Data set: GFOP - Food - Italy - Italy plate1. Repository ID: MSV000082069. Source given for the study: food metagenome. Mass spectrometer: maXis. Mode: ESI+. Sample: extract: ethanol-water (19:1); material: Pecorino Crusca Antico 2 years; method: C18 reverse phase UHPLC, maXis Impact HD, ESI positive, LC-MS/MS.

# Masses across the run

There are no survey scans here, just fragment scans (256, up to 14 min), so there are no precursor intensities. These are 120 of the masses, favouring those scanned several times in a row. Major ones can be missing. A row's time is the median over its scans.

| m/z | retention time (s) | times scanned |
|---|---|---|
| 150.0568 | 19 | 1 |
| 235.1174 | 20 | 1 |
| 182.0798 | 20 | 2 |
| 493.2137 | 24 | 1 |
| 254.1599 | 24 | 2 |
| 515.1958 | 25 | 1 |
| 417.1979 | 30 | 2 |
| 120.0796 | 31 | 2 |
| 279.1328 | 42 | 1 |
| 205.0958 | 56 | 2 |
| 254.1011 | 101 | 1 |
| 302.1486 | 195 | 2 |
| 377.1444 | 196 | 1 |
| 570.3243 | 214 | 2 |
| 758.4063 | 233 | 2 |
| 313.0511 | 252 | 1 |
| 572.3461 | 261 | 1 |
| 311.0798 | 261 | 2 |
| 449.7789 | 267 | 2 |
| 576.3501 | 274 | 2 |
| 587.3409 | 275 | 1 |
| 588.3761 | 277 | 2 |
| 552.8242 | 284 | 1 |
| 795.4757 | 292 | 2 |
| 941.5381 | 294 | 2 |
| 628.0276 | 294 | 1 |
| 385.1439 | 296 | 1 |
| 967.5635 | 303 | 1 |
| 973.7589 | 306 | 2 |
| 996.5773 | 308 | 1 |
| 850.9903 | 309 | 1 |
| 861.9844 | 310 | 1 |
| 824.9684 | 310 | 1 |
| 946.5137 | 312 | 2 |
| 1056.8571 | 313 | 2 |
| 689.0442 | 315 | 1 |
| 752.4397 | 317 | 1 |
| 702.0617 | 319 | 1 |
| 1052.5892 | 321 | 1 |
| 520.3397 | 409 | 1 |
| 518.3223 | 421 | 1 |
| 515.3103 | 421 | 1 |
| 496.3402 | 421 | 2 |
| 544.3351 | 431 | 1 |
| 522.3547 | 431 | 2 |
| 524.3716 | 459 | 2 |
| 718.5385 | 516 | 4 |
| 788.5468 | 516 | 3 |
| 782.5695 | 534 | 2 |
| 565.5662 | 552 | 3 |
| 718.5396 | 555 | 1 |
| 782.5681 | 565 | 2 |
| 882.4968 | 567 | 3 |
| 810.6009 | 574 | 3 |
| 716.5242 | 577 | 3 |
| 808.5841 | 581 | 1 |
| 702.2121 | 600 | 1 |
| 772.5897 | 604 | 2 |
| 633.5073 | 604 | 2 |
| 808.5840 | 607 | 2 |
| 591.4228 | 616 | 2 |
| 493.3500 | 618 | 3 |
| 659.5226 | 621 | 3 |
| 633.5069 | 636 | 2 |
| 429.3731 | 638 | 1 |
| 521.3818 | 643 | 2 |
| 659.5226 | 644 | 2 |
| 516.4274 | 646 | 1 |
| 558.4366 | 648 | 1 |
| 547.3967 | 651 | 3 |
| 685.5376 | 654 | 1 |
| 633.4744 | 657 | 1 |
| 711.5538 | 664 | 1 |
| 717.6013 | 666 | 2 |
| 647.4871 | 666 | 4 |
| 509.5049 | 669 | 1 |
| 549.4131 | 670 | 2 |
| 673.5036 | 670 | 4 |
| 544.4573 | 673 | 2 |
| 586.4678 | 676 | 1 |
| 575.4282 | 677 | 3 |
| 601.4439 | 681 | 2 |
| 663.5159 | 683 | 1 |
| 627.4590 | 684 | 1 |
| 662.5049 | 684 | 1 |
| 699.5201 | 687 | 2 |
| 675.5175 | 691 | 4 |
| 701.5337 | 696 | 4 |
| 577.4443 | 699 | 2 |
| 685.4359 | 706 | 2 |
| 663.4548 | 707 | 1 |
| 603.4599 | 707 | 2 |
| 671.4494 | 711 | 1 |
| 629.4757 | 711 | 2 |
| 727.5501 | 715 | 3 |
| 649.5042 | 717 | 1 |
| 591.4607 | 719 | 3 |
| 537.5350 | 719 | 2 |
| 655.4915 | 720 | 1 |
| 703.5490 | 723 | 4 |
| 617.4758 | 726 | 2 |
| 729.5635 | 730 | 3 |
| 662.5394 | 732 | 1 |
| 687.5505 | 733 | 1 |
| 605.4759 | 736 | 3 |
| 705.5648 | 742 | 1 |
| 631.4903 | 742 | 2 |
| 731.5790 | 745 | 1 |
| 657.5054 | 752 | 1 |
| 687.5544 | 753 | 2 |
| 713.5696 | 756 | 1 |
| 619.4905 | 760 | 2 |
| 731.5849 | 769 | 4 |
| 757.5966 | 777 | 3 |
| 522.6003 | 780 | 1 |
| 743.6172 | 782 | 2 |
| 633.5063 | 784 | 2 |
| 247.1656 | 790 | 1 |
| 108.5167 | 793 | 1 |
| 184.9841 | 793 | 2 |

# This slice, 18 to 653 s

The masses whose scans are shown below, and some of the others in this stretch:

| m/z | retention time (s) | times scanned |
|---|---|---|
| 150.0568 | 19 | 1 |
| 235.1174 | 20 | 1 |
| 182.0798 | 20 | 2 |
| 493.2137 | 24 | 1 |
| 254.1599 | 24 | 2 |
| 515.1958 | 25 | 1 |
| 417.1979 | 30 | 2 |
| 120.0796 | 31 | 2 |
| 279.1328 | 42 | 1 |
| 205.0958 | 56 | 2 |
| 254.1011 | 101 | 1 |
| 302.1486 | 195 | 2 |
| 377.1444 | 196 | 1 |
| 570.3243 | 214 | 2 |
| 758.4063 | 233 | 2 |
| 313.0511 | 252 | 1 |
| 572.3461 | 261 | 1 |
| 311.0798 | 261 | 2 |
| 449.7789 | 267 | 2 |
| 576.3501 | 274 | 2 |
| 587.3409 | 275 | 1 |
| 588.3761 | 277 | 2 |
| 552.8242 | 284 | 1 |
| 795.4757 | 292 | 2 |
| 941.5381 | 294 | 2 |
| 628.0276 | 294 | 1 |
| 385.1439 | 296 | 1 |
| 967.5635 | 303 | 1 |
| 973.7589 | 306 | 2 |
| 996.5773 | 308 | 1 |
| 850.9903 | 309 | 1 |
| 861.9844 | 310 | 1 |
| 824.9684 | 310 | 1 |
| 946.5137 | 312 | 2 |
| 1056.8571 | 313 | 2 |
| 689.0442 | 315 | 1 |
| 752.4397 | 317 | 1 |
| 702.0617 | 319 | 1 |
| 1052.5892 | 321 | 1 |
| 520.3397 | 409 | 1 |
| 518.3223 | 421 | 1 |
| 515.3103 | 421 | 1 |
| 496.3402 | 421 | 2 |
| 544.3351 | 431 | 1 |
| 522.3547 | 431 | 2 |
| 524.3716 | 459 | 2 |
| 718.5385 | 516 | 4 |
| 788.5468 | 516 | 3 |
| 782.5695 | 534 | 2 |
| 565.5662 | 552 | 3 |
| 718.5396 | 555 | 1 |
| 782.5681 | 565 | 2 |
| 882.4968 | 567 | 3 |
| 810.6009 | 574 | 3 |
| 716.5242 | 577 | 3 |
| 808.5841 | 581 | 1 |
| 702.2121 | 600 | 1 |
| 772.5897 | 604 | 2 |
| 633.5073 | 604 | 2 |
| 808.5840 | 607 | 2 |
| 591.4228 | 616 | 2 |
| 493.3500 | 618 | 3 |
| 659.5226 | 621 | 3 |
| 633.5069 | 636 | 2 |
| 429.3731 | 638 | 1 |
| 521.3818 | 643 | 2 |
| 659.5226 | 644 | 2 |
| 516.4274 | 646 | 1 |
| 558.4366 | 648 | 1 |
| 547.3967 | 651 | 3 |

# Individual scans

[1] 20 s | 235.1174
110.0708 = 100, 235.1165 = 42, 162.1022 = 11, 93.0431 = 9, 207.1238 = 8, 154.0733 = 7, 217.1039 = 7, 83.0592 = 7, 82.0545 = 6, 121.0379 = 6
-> [M+H]+, C11H14N4O2, O=C1NC(Cc2cnc[nH]2)C(=O)N2CCCC12, Cyclo(his-pro) [level 2] A positional isomer or stereoisomer could give the same spectrum.
Peaks:
- 83.0592 C4H7N2+ (loss of C7H8N2O2)
- 93.0431 C5H5N2+ (loss of C6H10N2O2)
- 110.0708 C5H8N3+ (loss of C6H7NO2)
- 121.0379 C6H5N2O+ (loss of C5H10N2O)
- 162.1022 C9H12N3+ (loss of C2H3NO2)
- 207.1238 C10H15N4O+ (loss of CO)
- 235.1165 precursor

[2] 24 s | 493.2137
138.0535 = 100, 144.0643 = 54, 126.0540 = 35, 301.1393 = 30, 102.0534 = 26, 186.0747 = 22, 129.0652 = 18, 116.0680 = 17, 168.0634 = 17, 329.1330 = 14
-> [M+H]+ of C19H32N4O11; a weak lead is (NAM)-Aq, CC(=O)NC1C(O)OC(CO)C(O)C1OC(C)C(=O)NC(C)C(=O)NC(CCC(=O)O)C(N)=O or something close to it. Likely class: Saccharolipids.
Possible structures for C19H32N4O11 [M+H]+ (probability):
- (NAM)-Aq, CC(=O)NC1C(O)OC(CO)C(O)C1OC(C)C(=O)NC(C)C(=O)NC(CCC(=O)O)C(N)=O 0.30
- N-Acetylmuramyl-L-alanyl-L-isoglutamine, CC(=O)N(C(C)C(=O)NC(CCC(=O)O)C(N)=O)C1OC(CO)C(O)C(OC(C)C(=O)O)C1N 0.16
- CC(=O)NC(C=O)C(OC(C)C(=O)NC(C)C(=O)NC(CCC(=O)O)C(N)=O)C(O)C(O)CO 0.06
- CNC(=O)C(OC(C(C=O)NC(C)=O)C(O)C(O)CO)C(C)C(=O)NC(CCC(=O)O)C(N)=O 0.03
- none of these 0.45
Peaks:
- 102.0534 C4H8NO2+
- 126.0540 C6H8NO2+
- 129.0652 C5H9N2O2+
- 138.0535 C7H8NO2+
- 144.0643 C6H10NO3+
- 168.0634 C8H10NO3+
- 186.0747 C8H12NO4+
- 329.1330 C14H21N2O7+ (loss of C5H12N2O4)

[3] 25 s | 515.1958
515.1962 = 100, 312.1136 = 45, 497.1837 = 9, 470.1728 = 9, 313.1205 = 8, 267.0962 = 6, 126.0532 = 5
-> Comes out with scan 2, and together they fit one molecule, C19H32N4O11, as [M+H]+ there and [M+Na]+ here. [M+Na]+ of C19H32N4O11; a weak lead is (NAM)-Aq, CC(=O)NC1C(O)OC(CO)C(O)C1OC(C)C(=O)NC(C)C(=O)NC(CCC(=O)O)C(N)=O or something close to it.
Peaks:
- 312.1136 C11H19N3NaO6+
- 470.1728 C18H29N3NaO10+ (loss of CH3NO)
- 497.1837 C19H30N4NaO10+ (loss of H2O)
- 515.1962 precursor

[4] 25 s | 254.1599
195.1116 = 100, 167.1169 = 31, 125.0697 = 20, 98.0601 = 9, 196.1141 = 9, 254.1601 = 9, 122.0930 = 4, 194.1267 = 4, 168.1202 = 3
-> [M+H]+ of C11H19N5O2; a weak lead is Verpacamide A, NC(N)=NCCCC1NC(=O)C2CCCN2C1=O or something close to it.
Peaks:
- 98.0601 C5H8NO+ (loss of C6H12N4O)
- 125.0697 C6H9N2O+ (loss of C5H11N3O)
- 167.1169 C9H15N2O+ (loss of C2H5N3O)
- 195.1116 C10H15N2O2+ (loss of CH5N3)
- 254.1601 precursor

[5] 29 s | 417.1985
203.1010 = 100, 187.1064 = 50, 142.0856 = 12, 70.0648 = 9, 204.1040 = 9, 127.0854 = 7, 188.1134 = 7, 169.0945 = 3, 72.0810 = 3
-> Likely formula C17H28N4O8 ([M+H]+, ion C17H29N4O8+).
Possible structures for C17H28N4O8 [M+H]+ (probability):
- CC(C)C(NC(=O)C(N)CC(=O)O)C(=O)N1CCCC1C(=O)NC(CO)C(=O)O (in silico) 0.16
- none of these 0.84
Peaks:
- 70.0648 C4H8N+
- 127.0854 C6H11N2O+
- 142.0856 C7H12NO2+
- 187.1064 C8H15N2O3+
- 203.1010 C8H15N2O4+

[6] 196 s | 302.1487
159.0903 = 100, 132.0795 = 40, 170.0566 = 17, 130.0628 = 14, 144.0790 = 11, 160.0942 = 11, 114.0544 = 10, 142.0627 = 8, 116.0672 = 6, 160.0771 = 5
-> Likely trp-pro, NC(Cc1c[nH]c2ccccc12)C(=O)N1CCCC1C(=O)O or a close isomer (C16H19N3O3, [M+H]+).
Peaks:
- 114.0544 C5H8NO2+ (loss of C11H12N2O)
- 130.0628 C9H8N+ (loss of C7H12N2O3)
- 132.0795 C9H10N+ (loss of C7H10N2O3)
- 142.0627 C10H8N+ (loss of C6H12N2O3)
- 144.0790 C10H10N+ (loss of C6H10N2O3)
- 159.0903 C10H11N2+ (loss of C6H9NO3)
- 170.0566 C6H8N3O3+ (loss of C10H12)

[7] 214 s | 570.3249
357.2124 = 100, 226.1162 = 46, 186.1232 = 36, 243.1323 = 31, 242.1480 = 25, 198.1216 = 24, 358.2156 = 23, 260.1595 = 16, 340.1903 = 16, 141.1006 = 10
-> Likely formula C25H43N7O8 ([M+H]+, ion C25H44N7O8+). This scan alone may not settle the call.
Possible structures for C25H43N7O8 [M+H]+ (probability):
- CC(C)CC(NC(=O)C(CCC(N)=O)NC(=O)C1CCCN1C(=O)C(NC(=O)C(N)CC(N)=O)C(C)C)C(=O)O (in silico) 0.10
- CCC(C)C(NC(=O)C(CCC(N)=O)NC(=O)C1CCCN1C(=O)C(NC(=O)C(N)CC(N)=O)C(C)C)C(=O)O (in silico) 0.07
- none of these 0.83
Peaks:
- 141.1006 C7H13N2O+
- 186.1232 C8H16N3O2+
- 198.1216 C9H16N3O2+
- 226.1162 C10H16N3O3+
- 242.1480 C11H20N3O3+

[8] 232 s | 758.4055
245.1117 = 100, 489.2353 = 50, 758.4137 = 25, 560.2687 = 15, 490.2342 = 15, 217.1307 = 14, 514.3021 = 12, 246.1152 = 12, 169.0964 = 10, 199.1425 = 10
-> Likely formula C37H55N7O10 ([M+H]+, ion C37H56N7O10+).
Possible structures for C37H55N7O10 [M+H]+ (probability):
- CC(NC(=O)C(NC(=O)C(N)C(C)C)C(C)C)C(=O)N1CCCC1C(=O)NC(Cc1ccccc1)C(=O)N1CCCC1C(=O)NC(CCC(=O)O)C(=O)O (in silico) 0.12
- none of these 0.88
Peaks:
- 169.0964 C8H13N2O2+
- 199.1425 C10H19N2O2+
- 217.1307 C13H17N2O+

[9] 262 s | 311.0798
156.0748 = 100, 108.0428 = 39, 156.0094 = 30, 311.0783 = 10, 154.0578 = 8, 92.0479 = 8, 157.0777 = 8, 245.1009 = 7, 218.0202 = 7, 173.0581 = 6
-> Likely Sulfadimethoxine, COc1cc(NS(=O)(=O)c2ccc(N)cc2)nc(OC)n1 (C12H14N4O4S, [M+H]+).
Possible structures for C12H14N4O4S [M+H]+ (probability):
- Sulfadimethoxine, COc1cc(NS(=O)(=O)c2ccc(N)cc2)nc(OC)n1 0.78
- sulphamoprine, COc1cc(OC)nc(NS(=O)(=O)c2ccc(N)cc2)n1 0.09
- Sulfadoxine, COc1ncnc(NS(=O)(=O)c2ccc(N)cc2)c1OC 0.05
- none of these 0.08
Peaks:
- 92.0479 C6H6N+ from *c1ccc(N)cc1
- 108.0428 C6H6NO+
- 156.0094 C6H6NO2S+ from *S(=O)(=O)c1ccc(N)cc1
- 156.0748 C6H10N3O2+ from *Nc1cc(OC)nc(OC)n1
- 245.1009 C12H13N4O2+ (loss of H2O2S)
- 311.0783 precursor

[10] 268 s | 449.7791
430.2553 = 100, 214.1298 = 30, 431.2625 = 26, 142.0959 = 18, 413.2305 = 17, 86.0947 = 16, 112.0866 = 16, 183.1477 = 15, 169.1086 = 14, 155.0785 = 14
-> Fragments with one fitting formula: 86.0947 C5H12N+. Possible markers: 86.0947 (leucine or isoleucine immonium). No formula scored well. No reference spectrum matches.

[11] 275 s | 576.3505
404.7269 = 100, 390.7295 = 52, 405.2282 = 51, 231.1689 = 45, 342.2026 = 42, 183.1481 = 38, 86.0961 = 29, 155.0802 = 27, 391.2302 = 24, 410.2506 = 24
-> Fragments with one fitting formula: 86.0961 C5H12N+. Possible markers: 86.0961 (leucine or isoleucine immonium). No formula scored well. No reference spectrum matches.

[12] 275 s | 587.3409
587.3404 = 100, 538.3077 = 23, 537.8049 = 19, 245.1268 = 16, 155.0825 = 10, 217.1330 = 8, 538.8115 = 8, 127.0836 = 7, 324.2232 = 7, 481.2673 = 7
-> No formula scored well. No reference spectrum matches.

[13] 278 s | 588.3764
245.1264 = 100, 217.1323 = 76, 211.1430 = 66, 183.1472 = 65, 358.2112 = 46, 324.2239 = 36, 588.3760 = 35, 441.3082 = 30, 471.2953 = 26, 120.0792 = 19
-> Likely formula C31H49N5O6 ([M+H]+, ion C31H50N5O6+).
Possible structures for C31H49N5O6 [M+H]+ (probability):
- CCC(C)C(NC(=O)C(NC(=O)C1CCCN1C(=O)C(N)Cc1ccccc1)C(C)CC)C(=O)NC(C(=O)O)C(C)C 0.15
- CCC(C)C(NC(=O)C1CCCN1C(=O)C(N)Cc1ccccc1)C(=O)NC(CC(C)C)C(=O)NC(C(=O)O)C(C)C 0.04
- none of these 0.81
Peaks:
- 120.0792 C8H10N+
- 183.1472 C10H19N2O+
- 211.1430 C11H19N2O2+
- 217.1323 C13H17N2O+
- 245.1264 C14H17N2O2+
- 358.2112 C20H28N3O3+
- 471.2953 C26H39N4O4+ (loss of C5H11NO2)
- 588.3760 precursor

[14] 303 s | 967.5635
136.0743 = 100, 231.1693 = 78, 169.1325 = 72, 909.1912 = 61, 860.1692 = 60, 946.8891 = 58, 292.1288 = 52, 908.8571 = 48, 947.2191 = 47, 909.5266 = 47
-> No formula scored well. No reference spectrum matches.

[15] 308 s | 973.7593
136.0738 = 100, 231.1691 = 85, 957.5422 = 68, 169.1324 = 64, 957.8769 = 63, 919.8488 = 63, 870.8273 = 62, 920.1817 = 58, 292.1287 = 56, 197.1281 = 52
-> No formula scored well. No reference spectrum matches.

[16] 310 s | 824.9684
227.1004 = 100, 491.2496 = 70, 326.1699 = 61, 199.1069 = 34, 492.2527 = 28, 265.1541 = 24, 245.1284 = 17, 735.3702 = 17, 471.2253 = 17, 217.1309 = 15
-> No formula scored well. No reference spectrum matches.

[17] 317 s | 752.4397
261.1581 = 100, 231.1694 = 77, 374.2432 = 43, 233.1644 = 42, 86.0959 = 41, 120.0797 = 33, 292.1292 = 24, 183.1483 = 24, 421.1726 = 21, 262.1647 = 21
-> Fragments with one fitting formula: 86.0959 C5H12N+. Possible markers: 86.0959 (leucine or isoleucine immonium). No formula scored well. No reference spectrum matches.

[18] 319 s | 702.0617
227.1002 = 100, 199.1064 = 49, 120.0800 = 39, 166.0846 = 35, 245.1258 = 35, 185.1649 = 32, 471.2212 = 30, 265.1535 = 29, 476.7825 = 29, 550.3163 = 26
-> No formula scored well. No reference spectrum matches.

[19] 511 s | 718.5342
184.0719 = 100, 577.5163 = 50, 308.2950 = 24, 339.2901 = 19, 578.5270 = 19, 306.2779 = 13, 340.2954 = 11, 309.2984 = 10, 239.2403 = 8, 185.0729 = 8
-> Tentative composition C39H77NO8P+. This scan alone may not settle the call.
Peaks:
- 184.0719 C5H15NO4P+
- 306.2779 C20H36NO+
- 308.2950 C20H38NO+
- 340.2954 C24H38N+
- 577.5163 C37H69O4+ (loss of C2H8NO4P)
- 578.5270 C33H73NO4P+ (loss of C6H4O4)

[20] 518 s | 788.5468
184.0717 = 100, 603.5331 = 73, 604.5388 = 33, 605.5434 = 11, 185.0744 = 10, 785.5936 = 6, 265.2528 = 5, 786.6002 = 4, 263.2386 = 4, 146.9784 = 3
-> Likely formula C42H78NO10P ([M+H]+, ion C42H79NO10P+).
Peaks:
- 184.0717 C5H15NO4P+
- 265.2528 C18H33O+
- 603.5331 C39H71O4+ (loss of C3H8NO6P)

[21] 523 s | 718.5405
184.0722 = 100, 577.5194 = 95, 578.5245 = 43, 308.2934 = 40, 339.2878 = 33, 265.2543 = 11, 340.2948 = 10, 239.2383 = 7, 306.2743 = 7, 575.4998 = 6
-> Ion formula C39H77NO8P+; adduct and structure open. Likely class: Glycerophospholipids.
Peaks:
- 306.2743 C20H36NO+
- 308.2934 C20H38NO+
- 339.2878 C21H39O3+
- 575.4998 C37H67O4+
- 577.5194 C37H69O4+ (loss of C2H8NO4P)

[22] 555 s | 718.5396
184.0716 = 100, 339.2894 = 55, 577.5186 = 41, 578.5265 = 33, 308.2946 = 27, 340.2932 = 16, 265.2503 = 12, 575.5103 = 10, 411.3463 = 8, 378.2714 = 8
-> Ion formula C39H77NO8P+; adduct and structure open.
Peaks:
- 184.0716 C5H15NO4P+
- 265.2503 C18H33O+
- 308.2946 C20H38NO+
- 378.2714 C19H41NO4P+
- 411.3463 C25H47O4+
- 575.5103 C34H72O4P+ (loss of C5H5NO4)
- 577.5186 C37H69O4+ (loss of C2H8NO4P)
- 578.5265 C33H73NO4P+ (loss of C6H4O4)

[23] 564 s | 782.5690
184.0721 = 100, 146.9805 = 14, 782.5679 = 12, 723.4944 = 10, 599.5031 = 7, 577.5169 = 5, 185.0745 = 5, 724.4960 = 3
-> Ion formula C42H82NNaO8P+; adduct and structure open. Likely class: Glycerophospholipids.
Peaks:
- 146.9805 C2H5NaO4P+
- 723.4944 C39H73NaO8P+ (loss of C3H9N)
- 782.5679 precursor

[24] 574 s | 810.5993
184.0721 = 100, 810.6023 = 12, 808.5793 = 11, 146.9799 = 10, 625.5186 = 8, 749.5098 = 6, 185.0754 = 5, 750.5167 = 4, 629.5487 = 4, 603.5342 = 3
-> Likely formula C46H84NO8P ([M+H]+, ion C46H85NO8P+).

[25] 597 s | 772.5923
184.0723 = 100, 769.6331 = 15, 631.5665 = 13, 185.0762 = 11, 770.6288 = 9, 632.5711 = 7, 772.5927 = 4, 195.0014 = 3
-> Ion formula C43H83NO8P+; adduct and structure open.
Peaks:
- 631.5665 C41H75O4+ (loss of C2H8NO4P)

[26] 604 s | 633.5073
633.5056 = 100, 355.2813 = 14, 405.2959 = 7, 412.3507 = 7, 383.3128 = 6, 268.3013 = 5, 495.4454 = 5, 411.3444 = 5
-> Likely formula C37H70O6 ([M+Na]+, ion C37H70NaO6+). Likely class: Glycerolipids.
Peaks:
- 405.2959 C23H42NaO4+
- 495.4454 C33H60NaO+ (loss of C4H10O5)
- 633.5056 precursor

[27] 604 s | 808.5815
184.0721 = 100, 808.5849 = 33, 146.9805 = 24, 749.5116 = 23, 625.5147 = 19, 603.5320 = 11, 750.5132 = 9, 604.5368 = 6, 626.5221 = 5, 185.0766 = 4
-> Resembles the [M+Na]+ spectrum of PC 36:1 (m/z 810.5983); the precursor differs by -H2. Ion C44H84NNaO8P+, neutral C44H84NO8P. Reads as two fewer hydrogens (one more ring or double bond). The link is tentative.
Peaks:
- 146.9805 C2H5NaO4P+
- 749.5116 C41H75NaO8P+ (loss of C3H9N)

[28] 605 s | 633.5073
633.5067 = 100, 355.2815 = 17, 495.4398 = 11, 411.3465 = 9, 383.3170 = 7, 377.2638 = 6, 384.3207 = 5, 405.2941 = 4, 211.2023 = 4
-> Likely formula C37H70O6 ([M+Na]+, ion C37H70NaO6+).
Peaks:
- 211.2023 C14H27O+
- 377.2638 C21H38NaO4+
- 383.3170 C23H43O4+
- 405.2941 C23H42NaO4+
- 411.3465 C25H47O4+
- 633.5067 precursor

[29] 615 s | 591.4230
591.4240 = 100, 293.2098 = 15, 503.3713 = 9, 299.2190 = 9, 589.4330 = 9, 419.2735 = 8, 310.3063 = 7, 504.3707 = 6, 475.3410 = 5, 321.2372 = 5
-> Tentative composition C33H60NaO7+. This scan alone may not settle the call.
Peaks:
- 419.2735 C23H40NaO5+ (loss of C10H20O2)
- 475.3410 C27H48NaO5+ (loss of C6H12O2)
- 591.4240 precursor

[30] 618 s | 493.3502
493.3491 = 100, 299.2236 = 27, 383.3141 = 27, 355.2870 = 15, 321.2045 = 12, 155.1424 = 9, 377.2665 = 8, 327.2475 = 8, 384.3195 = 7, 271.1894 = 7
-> Ion formula C27H50NaO6+; adduct and structure open. Likely class: Glycerolipids.
Peaks:
- 155.1424 C10H19O+
- 271.1894 C15H27O4+
- 321.2045 C17H30NaO4+ (loss of C10H20O2)
- 377.2665 C21H38NaO4+ (loss of C6H12O2)
- 493.3491 precursor

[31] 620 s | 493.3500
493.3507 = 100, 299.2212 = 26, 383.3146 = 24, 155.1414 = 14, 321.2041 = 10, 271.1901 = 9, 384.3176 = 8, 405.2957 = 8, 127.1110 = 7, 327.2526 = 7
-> Likely formula C27H50O6 ([M+Na]+, ion C27H50NaO6+).
Peaks:
- 127.1110 C8H15O+
- 155.1414 C10H19O+
- 271.1901 C15H27O4+
- 299.2212 C17H31O4+ (loss of C10H19NaO2)
- 321.2041 C17H30NaO4+ (loss of C10H20O2)
- 327.2526 C19H35O4+ (loss of C8H15NaO2)
- 493.3507 precursor

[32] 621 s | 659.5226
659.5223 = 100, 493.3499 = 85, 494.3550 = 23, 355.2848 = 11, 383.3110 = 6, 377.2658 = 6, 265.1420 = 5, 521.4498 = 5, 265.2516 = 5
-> Ion formula C39H72NaO6+; adduct and structure open. This scan alone may not settle the call.

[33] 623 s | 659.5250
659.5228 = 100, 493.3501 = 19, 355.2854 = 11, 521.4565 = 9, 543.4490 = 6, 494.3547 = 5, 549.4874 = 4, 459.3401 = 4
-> Tentative composition C39H72NaO6+. This scan alone may not settle the call.
Peaks:
- 355.2854 C21H39O4+
- 459.3401 C27H48NaO4+
- 521.4565 C33H61O4+ (loss of C6H11NaO2)
- 659.5228 precursor

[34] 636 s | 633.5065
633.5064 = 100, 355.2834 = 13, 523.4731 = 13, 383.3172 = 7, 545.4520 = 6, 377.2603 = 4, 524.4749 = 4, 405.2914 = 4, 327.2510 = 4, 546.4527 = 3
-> Likely formula C37H70O6 ([M+Na]+, ion C37H70NaO6+).
Peaks:
- 355.2834 C21H39O4+
- 377.2603 C21H38NaO4+
- 405.2914 C23H42NaO4+
- 523.4731 C33H63O4+ (loss of C4H7NaO2)
- 633.5064 precursor

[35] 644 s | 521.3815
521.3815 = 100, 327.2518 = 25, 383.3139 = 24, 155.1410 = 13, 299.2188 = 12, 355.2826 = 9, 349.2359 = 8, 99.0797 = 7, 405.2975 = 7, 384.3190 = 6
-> Likely formula C29H54O6 ([M+Na]+, ion C29H54NaO6+). Likely class: Glycerolipids.
Peaks:
- 99.0797 C6H11O+
- 155.1410 C10H19O+
- 349.2359 C19H34NaO4+ (loss of C10H20O2)
- 405.2975 C23H42NaO4+ (loss of C6H12O2)
- 521.3815 precursor

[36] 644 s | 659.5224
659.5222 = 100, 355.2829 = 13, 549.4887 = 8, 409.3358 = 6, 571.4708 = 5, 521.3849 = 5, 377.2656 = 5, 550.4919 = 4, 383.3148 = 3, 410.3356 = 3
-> Tentative composition C39H72NaO6+.
Peaks:
- 383.3148 C23H43O4+
- 549.4887 C35H65O4+ (loss of C4H7NaO2)
- 659.5222 precursor

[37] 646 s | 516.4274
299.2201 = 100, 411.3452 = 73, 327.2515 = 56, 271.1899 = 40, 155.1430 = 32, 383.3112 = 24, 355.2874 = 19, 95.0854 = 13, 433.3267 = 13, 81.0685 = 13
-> Comes out with scan 35, and together they fit one molecule, C29H54O6, as [M+Na]+ there and [M+NH4]+ here. The ion is then C29H58NO6+.
Peaks:
- 81.0685 C6H9+
- 95.0854 C7H11+
- 155.1430 C10H19O+
- 271.1899 C15H27O4+
- 299.2201 C17H31O4+
- 327.2515 C19H35O4+ (loss of C10H23NO2)
- 383.3112 C23H43O4+ (loss of C6H15NO2)
- 411.3452 C25H47O4+ (loss of C4H11NO2)

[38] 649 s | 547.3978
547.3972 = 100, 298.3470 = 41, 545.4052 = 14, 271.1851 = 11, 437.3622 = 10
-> Ion formula C31H56NaO6+; adduct and structure open. This scan alone may not settle the call.

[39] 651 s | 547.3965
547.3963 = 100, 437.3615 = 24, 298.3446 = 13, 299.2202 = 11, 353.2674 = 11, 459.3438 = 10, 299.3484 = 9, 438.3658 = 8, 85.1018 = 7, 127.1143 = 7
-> Tentative composition C31H56NaO6+.
Peaks:
- 85.1018 C6H13+

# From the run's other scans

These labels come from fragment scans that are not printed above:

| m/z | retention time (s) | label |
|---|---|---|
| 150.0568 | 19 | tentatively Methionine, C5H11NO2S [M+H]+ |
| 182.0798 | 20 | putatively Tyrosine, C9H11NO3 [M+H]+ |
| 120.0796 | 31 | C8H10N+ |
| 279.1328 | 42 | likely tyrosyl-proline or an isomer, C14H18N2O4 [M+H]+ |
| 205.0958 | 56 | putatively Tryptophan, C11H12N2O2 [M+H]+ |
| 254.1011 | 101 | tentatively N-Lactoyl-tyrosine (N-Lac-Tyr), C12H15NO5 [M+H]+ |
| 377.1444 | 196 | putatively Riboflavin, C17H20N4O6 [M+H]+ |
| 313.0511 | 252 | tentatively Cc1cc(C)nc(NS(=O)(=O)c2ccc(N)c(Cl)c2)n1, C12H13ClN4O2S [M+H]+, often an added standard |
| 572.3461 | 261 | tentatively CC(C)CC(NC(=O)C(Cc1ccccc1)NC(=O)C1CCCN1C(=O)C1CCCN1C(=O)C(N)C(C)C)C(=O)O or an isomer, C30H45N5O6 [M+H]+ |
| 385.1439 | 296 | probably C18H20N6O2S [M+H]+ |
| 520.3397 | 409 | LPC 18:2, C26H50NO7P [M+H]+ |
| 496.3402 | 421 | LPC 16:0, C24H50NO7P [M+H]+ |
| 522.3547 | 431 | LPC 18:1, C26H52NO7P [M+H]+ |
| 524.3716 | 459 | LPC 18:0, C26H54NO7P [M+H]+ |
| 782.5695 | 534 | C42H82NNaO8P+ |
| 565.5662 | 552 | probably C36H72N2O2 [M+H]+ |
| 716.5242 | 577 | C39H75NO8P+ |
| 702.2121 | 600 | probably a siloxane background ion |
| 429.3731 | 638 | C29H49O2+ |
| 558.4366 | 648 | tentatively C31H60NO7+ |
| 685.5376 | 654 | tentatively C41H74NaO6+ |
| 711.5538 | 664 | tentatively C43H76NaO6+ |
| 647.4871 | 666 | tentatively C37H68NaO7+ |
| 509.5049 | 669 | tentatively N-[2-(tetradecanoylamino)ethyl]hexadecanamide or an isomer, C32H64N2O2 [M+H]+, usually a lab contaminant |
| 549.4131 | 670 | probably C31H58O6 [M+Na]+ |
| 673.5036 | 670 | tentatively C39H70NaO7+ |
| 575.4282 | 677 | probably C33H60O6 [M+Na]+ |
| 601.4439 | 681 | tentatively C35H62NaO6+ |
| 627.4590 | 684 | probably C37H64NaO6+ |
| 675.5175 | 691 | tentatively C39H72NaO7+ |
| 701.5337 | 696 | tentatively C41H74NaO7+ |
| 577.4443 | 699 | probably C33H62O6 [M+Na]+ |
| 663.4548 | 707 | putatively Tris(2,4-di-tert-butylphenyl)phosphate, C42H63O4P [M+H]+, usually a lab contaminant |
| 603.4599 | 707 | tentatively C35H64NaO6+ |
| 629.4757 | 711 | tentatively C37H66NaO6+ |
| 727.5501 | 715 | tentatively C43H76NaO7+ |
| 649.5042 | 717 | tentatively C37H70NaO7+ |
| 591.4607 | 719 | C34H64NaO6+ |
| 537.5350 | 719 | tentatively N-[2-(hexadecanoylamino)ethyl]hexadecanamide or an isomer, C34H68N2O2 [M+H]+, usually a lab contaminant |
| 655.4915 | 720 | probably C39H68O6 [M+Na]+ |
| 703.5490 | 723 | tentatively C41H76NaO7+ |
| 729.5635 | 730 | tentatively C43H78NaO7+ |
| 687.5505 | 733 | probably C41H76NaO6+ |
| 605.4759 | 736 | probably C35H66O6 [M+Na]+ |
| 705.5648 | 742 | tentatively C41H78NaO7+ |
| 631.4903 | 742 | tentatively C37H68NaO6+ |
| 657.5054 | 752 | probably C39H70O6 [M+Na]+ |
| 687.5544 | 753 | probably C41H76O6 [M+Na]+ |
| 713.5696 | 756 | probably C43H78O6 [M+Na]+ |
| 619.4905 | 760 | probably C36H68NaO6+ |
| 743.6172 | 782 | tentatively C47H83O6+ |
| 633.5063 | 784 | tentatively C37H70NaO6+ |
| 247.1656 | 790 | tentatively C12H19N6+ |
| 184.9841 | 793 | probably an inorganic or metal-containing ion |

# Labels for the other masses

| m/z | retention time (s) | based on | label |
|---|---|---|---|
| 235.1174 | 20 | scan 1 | putatively Cyclo(his-pro), C11H14N4O2 [M+H]+ |
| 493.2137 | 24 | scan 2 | tentatively (NAM)-Aq or an isomer, C19H32N4O11 [M+H]+ |
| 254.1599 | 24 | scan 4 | tentatively Verpacamide A or an isomer, C11H19N5O2 [M+H]+ |
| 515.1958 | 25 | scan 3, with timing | probably [M+Na]+ of the molecule that gives 493.2137 (tentatively (NAM)-Aq or an isomer) |
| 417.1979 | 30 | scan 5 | probably C17H28N4O8 [M+H]+ |
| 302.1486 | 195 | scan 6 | likely trp-pro or an isomer, C16H19N3O3 [M+H]+ |
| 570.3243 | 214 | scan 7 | probably C25H43N7O8 [M+H]+ |
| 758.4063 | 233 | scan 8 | probably C37H55N7O10 [M+H]+ |
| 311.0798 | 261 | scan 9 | likely Sulfadimethoxine, C12H14N4O4S [M+H]+, often an added standard |
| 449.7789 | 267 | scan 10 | unassigned |
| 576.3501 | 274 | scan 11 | unassigned |
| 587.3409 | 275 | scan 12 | unassigned |
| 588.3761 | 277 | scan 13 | probably C31H49N5O6 [M+H]+ |
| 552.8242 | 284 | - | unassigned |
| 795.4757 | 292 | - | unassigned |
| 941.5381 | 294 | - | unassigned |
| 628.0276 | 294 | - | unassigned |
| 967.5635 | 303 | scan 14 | unassigned |
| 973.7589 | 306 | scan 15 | unassigned |
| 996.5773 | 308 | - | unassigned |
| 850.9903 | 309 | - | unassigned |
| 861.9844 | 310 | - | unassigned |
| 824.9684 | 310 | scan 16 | unassigned |
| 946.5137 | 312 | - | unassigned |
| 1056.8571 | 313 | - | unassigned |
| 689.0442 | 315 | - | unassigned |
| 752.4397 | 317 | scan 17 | unassigned |
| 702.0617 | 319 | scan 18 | unassigned |
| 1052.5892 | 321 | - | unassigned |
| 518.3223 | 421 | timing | probably [M+Na]+ of the molecule that gives 496.3402 (LPC 16:0) |
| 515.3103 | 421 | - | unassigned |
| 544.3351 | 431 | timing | probably [M+Na]+ of the molecule that gives 522.3547 (LPC 18:1) |
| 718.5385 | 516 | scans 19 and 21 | tentatively C39H77NO8P+ |
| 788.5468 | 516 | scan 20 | probably C42H78NO10P [M+H]+ |
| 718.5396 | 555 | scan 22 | C39H77NO8P+ |
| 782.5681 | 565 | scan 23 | C42H82NNaO8P+ |
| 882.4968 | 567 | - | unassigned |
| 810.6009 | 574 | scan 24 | probably C46H84NO8P [M+H]+ |
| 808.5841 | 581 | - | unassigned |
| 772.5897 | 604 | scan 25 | C43H83NO8P+ |
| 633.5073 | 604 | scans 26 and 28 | probably C37H70O6 [M+Na]+ |
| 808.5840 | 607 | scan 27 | probably C44H84NO8P [M+Na]+ |
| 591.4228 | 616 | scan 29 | tentatively C33H60NaO7+ |
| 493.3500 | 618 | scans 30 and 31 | probably C27H50O6 [M+Na]+ |
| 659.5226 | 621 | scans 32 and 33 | probably C39H72NaO6+ |
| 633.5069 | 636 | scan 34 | probably C37H70O6 [M+Na]+ |
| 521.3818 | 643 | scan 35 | probably C29H54O6 [M+Na]+ |
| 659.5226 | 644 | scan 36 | tentatively C39H72NaO6+ |
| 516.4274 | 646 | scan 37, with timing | probably [M+NH4]+ of the molecule that gives 521.3818 (C29H54O6) |
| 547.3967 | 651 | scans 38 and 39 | probably C31H56NaO6+ |
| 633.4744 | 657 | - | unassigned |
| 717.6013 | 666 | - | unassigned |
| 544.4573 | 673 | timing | probably [M+NH4]+ of the molecule that gives 549.4131 (C31H58O6) |
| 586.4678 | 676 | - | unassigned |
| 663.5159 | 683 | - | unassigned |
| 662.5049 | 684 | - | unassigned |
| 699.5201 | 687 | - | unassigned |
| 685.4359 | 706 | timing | probably [M+Na]+ of the molecule that gives 663.4548 (putatively Tris(2,4-di-tert-butylphenyl)phosphate), usually a lab contaminant |
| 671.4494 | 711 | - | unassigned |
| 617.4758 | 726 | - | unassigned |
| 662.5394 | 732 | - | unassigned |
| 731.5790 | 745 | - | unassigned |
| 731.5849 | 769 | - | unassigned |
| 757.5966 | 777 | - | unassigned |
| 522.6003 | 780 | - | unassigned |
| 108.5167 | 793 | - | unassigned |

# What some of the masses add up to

- At 24 s, 2 masses probably come from one molecule, tentatively (NAM)-Aq or an isomer (C19H32N4O11): 493.2137 [M+H]+ and 515.1958 [M+Na]+.
- At 421 s, 2 masses probably come from one molecule, LPC 16:0 (C24H50NO7P): 496.3402 [M+H]+ and 518.3223 [M+Na]+.
- At 431 s, 2 masses probably come from one molecule, LPC 18:1 (C26H52NO7P): 522.3547 [M+H]+ and 544.3351 [M+Na]+.
- At 643 s, 2 masses probably come from one molecule, C29H54O6: 521.3818 [M+Na]+ and 516.4274 [M+NH4]+.
- At 670 s, 2 masses probably come from one molecule, C31H58O6: 549.4131 [M+Na]+ and 544.4573 [M+NH4]+.
- At 707 s, 2 masses probably come from one molecule, putatively Tris(2,4-di-tert-butylphenyl)phosphate (C42H63O4P), usually a lab contaminant: 663.4548 [M+H]+ and 685.4359 [M+Na]+.